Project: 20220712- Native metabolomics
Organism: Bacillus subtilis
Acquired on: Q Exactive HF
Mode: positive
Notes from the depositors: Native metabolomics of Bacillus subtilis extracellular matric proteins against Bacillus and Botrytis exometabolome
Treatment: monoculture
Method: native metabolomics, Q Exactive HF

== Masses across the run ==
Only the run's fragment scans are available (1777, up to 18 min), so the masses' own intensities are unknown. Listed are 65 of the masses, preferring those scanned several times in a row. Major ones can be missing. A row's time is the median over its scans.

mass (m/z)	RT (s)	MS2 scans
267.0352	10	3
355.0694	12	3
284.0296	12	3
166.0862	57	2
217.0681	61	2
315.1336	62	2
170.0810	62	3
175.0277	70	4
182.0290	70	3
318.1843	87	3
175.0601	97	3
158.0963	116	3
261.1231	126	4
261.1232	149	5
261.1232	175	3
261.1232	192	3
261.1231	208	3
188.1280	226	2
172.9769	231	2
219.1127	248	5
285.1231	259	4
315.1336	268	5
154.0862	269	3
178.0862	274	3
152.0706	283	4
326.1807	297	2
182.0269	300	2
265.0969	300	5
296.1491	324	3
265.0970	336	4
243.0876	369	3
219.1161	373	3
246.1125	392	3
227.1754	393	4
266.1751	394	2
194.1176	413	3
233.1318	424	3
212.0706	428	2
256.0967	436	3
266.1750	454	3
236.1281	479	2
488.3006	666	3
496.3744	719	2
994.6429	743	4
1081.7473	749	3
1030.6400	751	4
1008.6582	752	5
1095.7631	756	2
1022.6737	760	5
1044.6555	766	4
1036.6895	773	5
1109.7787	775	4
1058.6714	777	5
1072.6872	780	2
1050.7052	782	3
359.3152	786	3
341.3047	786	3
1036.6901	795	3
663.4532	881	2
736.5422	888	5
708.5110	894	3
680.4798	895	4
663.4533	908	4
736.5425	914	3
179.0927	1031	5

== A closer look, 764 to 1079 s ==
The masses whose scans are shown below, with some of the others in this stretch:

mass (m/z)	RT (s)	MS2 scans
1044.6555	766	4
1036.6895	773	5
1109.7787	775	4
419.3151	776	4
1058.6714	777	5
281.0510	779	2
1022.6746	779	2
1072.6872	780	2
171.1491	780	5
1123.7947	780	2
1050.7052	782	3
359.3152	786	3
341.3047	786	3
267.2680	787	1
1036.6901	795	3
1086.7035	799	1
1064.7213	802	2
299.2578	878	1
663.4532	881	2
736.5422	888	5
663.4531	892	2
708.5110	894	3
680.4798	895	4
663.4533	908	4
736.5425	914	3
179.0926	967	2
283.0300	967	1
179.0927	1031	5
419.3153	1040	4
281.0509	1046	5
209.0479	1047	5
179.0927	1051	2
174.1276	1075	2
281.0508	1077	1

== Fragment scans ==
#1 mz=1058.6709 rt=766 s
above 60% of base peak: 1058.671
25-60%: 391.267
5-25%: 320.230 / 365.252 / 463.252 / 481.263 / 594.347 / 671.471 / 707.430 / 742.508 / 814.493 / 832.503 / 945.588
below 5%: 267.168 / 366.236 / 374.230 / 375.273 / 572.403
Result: Likely formula C53H93N7O13 ([M+Na]+, ion C53H93N7NaO13+). Estimated probability 0.99. Likely class: Peptidomimetics.
Peaks: 366.236 C14H32N5O6+; 375.273 C19H36N4NaO2+; 945.588 C47H82N6NaO12+; 1058.671 C53H93N7NaO13+ (precursor)

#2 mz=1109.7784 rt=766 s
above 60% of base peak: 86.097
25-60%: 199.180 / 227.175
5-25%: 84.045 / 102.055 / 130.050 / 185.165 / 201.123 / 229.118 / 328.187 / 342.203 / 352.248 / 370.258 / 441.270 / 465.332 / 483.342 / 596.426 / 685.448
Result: Likely formula C57H101N7O13 ([M+NH4]+, ion C57H105N8O13+). Estimated probability 0.89. Likely class: Peptidomimetics.
Peaks: 84.045 C4H6NO+; 86.097 C5H12N+; 102.055 C4H8NO2+; 130.050 C5H8NO3+; 185.165 C10H21N2O+; 199.180 C11H23N2O+; 201.123 C9H17N2O3+; 227.175 C12H23N2O2+; 229.118 C10H17N2O4+; 328.187 C15H26N3O5+; 370.258 C20H36NO5+; 465.332 C26H45N2O5+

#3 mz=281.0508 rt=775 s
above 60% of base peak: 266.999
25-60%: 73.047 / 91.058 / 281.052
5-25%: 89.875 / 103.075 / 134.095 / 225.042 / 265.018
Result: Reads as siloxane background ion. Estimated probability 0.95.

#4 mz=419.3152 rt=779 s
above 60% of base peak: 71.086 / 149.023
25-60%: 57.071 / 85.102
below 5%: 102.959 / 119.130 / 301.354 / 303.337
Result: Formula candidates: C26H43O4+ 0.84. The first would be C26H42O4 as [M+H]+. Under C26H43O4+: assigned product ions: 149.023 C8H5O3+, 85.102 C6H13+, 71.086 C5H11+, 57.071 C4H9+.

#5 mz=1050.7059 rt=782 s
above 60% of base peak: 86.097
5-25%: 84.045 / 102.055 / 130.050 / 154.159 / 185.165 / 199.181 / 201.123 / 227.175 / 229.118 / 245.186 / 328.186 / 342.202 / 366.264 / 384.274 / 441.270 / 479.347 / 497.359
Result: Likely formula C54H95N7O13 ([M+H]+, ion C54H96N7O13+). Estimated probability 0.94.
Peaks: 84.045 C4H6NO+; 86.097 C5H12N+; 102.055 C4H8NO2+; 130.050 C5H8NO3+; 154.159 C10H20N+; 185.165 C10H21N2O+; 199.181 C11H23N2O+; 201.123 C9H17N2O3+; 227.175 C12H23N2O2+; 229.118 C10H17N2O4+; 245.186 C12H25N2O3+; 342.202 C16H28N3O5+; 366.264 C21H36NO4+; 384.274 C21H38NO5+
Possible structures for C54H95N7O13 [M+H]+ (probability): Surfactin D, CC(C)CCCCCCCCCCC1CC(=O)NC(CCC(=O)O)C(=O)NC(CC(C)C)C(=O)NC(CC(C)C)C(=O)NC(C(C)C)C(=O)NC(CC(=O)O)C(=O)NC(CC(C)C)C(=O)NC(CC(C)C)C(=O)O1: 15%; CCCCCCCCCCCCCC1CC(=O)NC(CCC(=O)O)C(=O)NC(CC(C)C)C(=O)NC(CC(C)C)C(=O)NC(C(C)C)C(=O)NC(CC(=O)O)C(=O)NC(CC(C)C)C(=O)NC(CC(C)C)C(=O)O1 (in silico): 14%; CCC(C)C1NC(=O)C(CC(C)C)NC(=O)C(CC(=O)O)NC(=O)C(C(C)C)NC(=O)C(CC(C)C)NC(=O)C(CC(C)C)NC(=O)C(CCC(=O)O)NC(=O)CC(CCCCCCCCCCC(C)C)OC1=O (in silico): 4%; none of these: 67%

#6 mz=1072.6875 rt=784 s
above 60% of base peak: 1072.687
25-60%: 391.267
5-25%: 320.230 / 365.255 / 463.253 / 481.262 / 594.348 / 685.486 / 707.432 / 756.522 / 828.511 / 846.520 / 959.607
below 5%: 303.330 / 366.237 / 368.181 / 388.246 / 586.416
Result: Comes out with scan 5, and the two masses fit one molecule, C54H95N7O13, as [M+H]+ there and [M+Na]+ here. Surfactin D, CC(C)CCCCCCCCCCC1CC(=O)NC(CCC(=O)O)C(=O)NC(CC(C)C)C(=O)NC(CC(C)C)C(=O)NC(C(C)C)C(=O)NC(CC(=O)O)C(=O)NC(CC(C)C)C(=O)NC(CC(C)C)C(=O)O1 or a close isomer (C54H95N7O13, [M+Na]+). Estimated probability 0.93. Likely class: Peptidomimetics.
Peaks: 320.230 C13H30N5O4+; 391.267 C16H35N6O5+; 1072.687 C54H95N7NaO13+ (precursor)
Possible structures for C54H95N7O13 [M+Na]+ (probability): Surfactin D, CC(C)CCCCCCCCCCC1CC(=O)NC(CCC(=O)O)C(=O)NC(CC(C)C)C(=O)NC(CC(C)C)C(=O)NC(C(C)C)C(=O)NC(CC(=O)O)C(=O)NC(CC(C)C)C(=O)NC(CC(C)C)C(=O)O1: 35%; CCC(C)CCCCCCCCC1CC(=O)NC(CCC(=O)OC)C(=O)NC(CC(C)C)C(=O)NC(CC(C)C)C(=O)NC(C(C)C)C(=O)NC(CC(=O)O)C(=O)NC(CC(C)C)C(=O)NC(CC(C)C)C(=O)O1: 9%; CCCC1NC(=O)C(CCC(=O)O)NC(=O)CC(CCCCCCCCCCCC(C)C)OC(=O)C(C(C)C)NC(=O)C(CC(C)C)NC(=O)C(CC(=O)O)NC(=O)C(CC(C)C)NC(=O)C(CC(C)C)NC1=O: 7%; CCC(C)C1NC(=O)C(CC(C)C)NC(=O)C(CC(=O)O)NC(=O)C(C(C)C)NC(=O)C(CC(C)C)NC(=O)C(CC(C)C)NC(=O)C(CCC(=O)O)NC(=O)CC(CCCCCCCCCCC(C)C)OC1=O (in silico): 4%; CCC(C)CCCCCCCCC1CC(=O)NC(CCC(=O)OC)C(=O)NC(CC(C)C)C(=O)NC(CC(C)C)C(=O)NC(C(C)C)C(=O)NC(CC(=O)O)C(=O)NC(CC(C)C)C(=O)NC(C(C)CC)C(=O)O1: 4%; none of these: 41%

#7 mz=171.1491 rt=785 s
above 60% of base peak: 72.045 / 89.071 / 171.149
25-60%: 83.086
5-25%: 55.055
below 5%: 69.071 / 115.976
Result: Likely formula C9H18N2O ([M+H]+, ion C9H19N2O+). Estimated probability 0.91.
Peaks: 55.055 C4H7+; 72.045 C3H6NO+ loss of C6H13N; 83.086 C6H11+ loss of C3H8N2O; 89.071 C3H9N2O+ loss of C6H10; 171.149 C9H19N2O+ (precursor)
Possible structures for C9H18N2O [M+H]+ (probability): 3-Cyclohexyl-1,1-dimethylurea, CN(C)C(=O)NC1CCCCC1: 28%; none of these: 72%

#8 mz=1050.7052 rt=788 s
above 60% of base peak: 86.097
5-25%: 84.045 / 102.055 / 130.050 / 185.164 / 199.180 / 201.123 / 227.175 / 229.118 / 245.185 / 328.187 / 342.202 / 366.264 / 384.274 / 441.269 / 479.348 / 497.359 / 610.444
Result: Appears at about the same time as scan 6, and together they fit one molecule, C54H95N7O13, as [M+Na]+ there and [M+H]+ here. So this ion is probably C54H96N7O13+.
Peaks: 84.045 C4H6NO+; 86.097 C5H12N+; 102.055 C4H8NO2+; 130.050 C5H8NO3+; 185.164 C10H21N2O+; 199.180 C11H23N2O+; 201.123 C9H17N2O3+; 227.175 C12H23N2O2+; 229.118 C10H17N2O4+; 328.187 C15H26N3O5+; 342.202 C16H28N3O5+; 366.264 C21H36NO4+; 384.274 C21H38NO5+; 441.269 C20H41O10+; 479.348 C27H47N2O5+; 497.359 C27H49N2O6+
Possible structures for C54H95N7O13 [M+H]+ (probability): Surfactin D, CC(C)CCCCCCCCCCC1CC(=O)NC(CCC(=O)O)C(=O)NC(CC(C)C)C(=O)NC(CC(C)C)C(=O)NC(C(C)C)C(=O)NC(CC(=O)O)C(=O)NC(CC(C)C)C(=O)NC(CC(C)C)C(=O)O1: 15%; CCCCCCCCCCCCCC1CC(=O)NC(CCC(=O)O)C(=O)NC(CC(C)C)C(=O)NC(CC(C)C)C(=O)NC(C(C)C)C(=O)NC(CC(=O)O)C(=O)NC(CC(C)C)C(=O)NC(CC(C)C)C(=O)O1 (in silico): 14%; CCC(C)C1NC(=O)C(CC(C)C)NC(=O)C(CC(=O)O)NC(=O)C(C(C)C)NC(=O)C(CC(C)C)NC(=O)C(CC(C)C)NC(=O)C(CCC(=O)O)NC(=O)CC(CCCCCCCCCCC(C)C)OC1=O (in silico): 4%; none of these: 67%

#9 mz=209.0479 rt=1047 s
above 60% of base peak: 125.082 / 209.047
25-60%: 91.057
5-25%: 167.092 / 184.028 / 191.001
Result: Not annotated.

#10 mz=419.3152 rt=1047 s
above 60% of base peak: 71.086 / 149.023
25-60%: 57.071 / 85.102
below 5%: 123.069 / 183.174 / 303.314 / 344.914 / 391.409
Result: By mass alone: 85.102 C6H13+, 71.086 C5H11+.

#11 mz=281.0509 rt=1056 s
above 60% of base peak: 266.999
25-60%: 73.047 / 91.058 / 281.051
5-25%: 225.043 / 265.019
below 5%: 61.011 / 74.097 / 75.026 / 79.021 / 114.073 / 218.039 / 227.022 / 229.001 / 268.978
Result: Reads as siloxane background ion. Estimated probability 0.95.

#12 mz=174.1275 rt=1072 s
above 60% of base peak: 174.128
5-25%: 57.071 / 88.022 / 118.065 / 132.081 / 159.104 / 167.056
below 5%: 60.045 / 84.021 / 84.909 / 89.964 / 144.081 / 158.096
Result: [M+H]+ of C12H15N; a weak lead is 2,2,4-Trimethyl-1,2-dihydroquinoline, CC1=CC(C)(C)Nc2ccccc21 or something close to it. Estimated probability 0.68.
Peaks: 57.071 C4H9+; 118.065 C8H8N+ loss of C4H8; 132.081 C9H10N+ loss of C3H6; 144.081 C10H10N+ loss of C2H6; 158.096 C11H12N+ loss of CH4; 159.104 C11H13N+•; 174.128 C12H16N+ (precursor)
Possible structures for C12H15N [M+H]+ (probability): 2,2,4-Trimethyl-1,2-dihydroquinoline, CC1=CC(C)(C)Nc2ccccc21: 40%; none of these: 60%

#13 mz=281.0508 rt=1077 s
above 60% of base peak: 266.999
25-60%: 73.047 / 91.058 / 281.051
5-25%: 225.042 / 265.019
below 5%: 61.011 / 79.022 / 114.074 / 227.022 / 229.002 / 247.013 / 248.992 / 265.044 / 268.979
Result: Reads as siloxane background ion. Estimated probability 0.95.

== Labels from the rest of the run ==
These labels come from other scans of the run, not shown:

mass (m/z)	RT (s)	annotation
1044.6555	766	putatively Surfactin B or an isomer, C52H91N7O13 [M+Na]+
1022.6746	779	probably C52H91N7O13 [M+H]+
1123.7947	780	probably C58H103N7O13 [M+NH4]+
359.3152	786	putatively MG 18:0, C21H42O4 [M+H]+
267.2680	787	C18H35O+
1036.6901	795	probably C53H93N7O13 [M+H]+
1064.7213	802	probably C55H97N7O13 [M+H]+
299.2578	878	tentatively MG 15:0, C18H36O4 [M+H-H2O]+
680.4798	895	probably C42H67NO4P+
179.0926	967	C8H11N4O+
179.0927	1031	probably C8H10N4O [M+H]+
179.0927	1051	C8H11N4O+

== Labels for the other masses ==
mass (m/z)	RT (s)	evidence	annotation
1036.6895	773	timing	probably [M+H]+ of the molecule that gives 1058.6714 (C53H93N7O13)
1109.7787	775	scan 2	probably C57H101N7O13 [M+NH4]+
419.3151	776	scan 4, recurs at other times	not assigned (perhaps background, or a peak's tail)
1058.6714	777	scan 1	probably C53H93N7O13 [M+Na]+
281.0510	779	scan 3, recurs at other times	probably a siloxane background ion (perhaps background, or a peak's tail)
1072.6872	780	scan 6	Surfactin D or an isomer, C54H95N7O13 [M+Na]+
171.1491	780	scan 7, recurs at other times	probably C9H18N2O [M+H]+ (perhaps background, or a peak's tail)
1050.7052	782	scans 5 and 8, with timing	probably [M+H]+ of the molecule that gives 1072.6872 (Surfactin D or an isomer)
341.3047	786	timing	probably [M+H-H2O]+ of the molecule that gives 359.3152 (putatively MG 18:0)
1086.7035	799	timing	probably [M+Na]+ of the molecule that gives 1064.7213 (C55H97N7O13)
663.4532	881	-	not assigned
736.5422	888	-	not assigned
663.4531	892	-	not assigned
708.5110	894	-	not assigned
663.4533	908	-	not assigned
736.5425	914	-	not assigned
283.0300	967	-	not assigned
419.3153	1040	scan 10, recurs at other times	not assigned (perhaps background, or a peak's tail)
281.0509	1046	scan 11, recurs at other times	probably a siloxane background ion (perhaps background, or a peak's tail)
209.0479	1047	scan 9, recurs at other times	not assigned (perhaps background, or a peak's tail)
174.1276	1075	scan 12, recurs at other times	tentatively 2,2,4-Trimethyl-1,2-dihydroquinoline or an isomer, C12H15N [M+H]+, usually a lab contaminant (perhaps background, or a peak's tail)
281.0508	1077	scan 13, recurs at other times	probably a siloxane background ion (perhaps background, or a peak's tail)

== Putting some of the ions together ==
- At 777 s, 2 masses probably come from one molecule, C53H93N7O13: 1058.6714 [M+Na]+ and 1036.6895 [M+H]+.
- At 780 s, 2 masses probably come from one molecule, Surfactin D or an isomer (C54H95N7O13): 1072.6872 [M+Na]+ and 1050.7052 [M+H]+.
- At 786 s, 2 masses probably come from one molecule, putatively MG 18:0 (C21H42O4): 359.3152 [M+H]+ and 341.3047 [M+H-H2O]+.
- At 802 s, 2 masses probably come from one molecule, C55H97N7O13: 1064.7213 [M+H]+ and 1086.7035 [M+Na]+.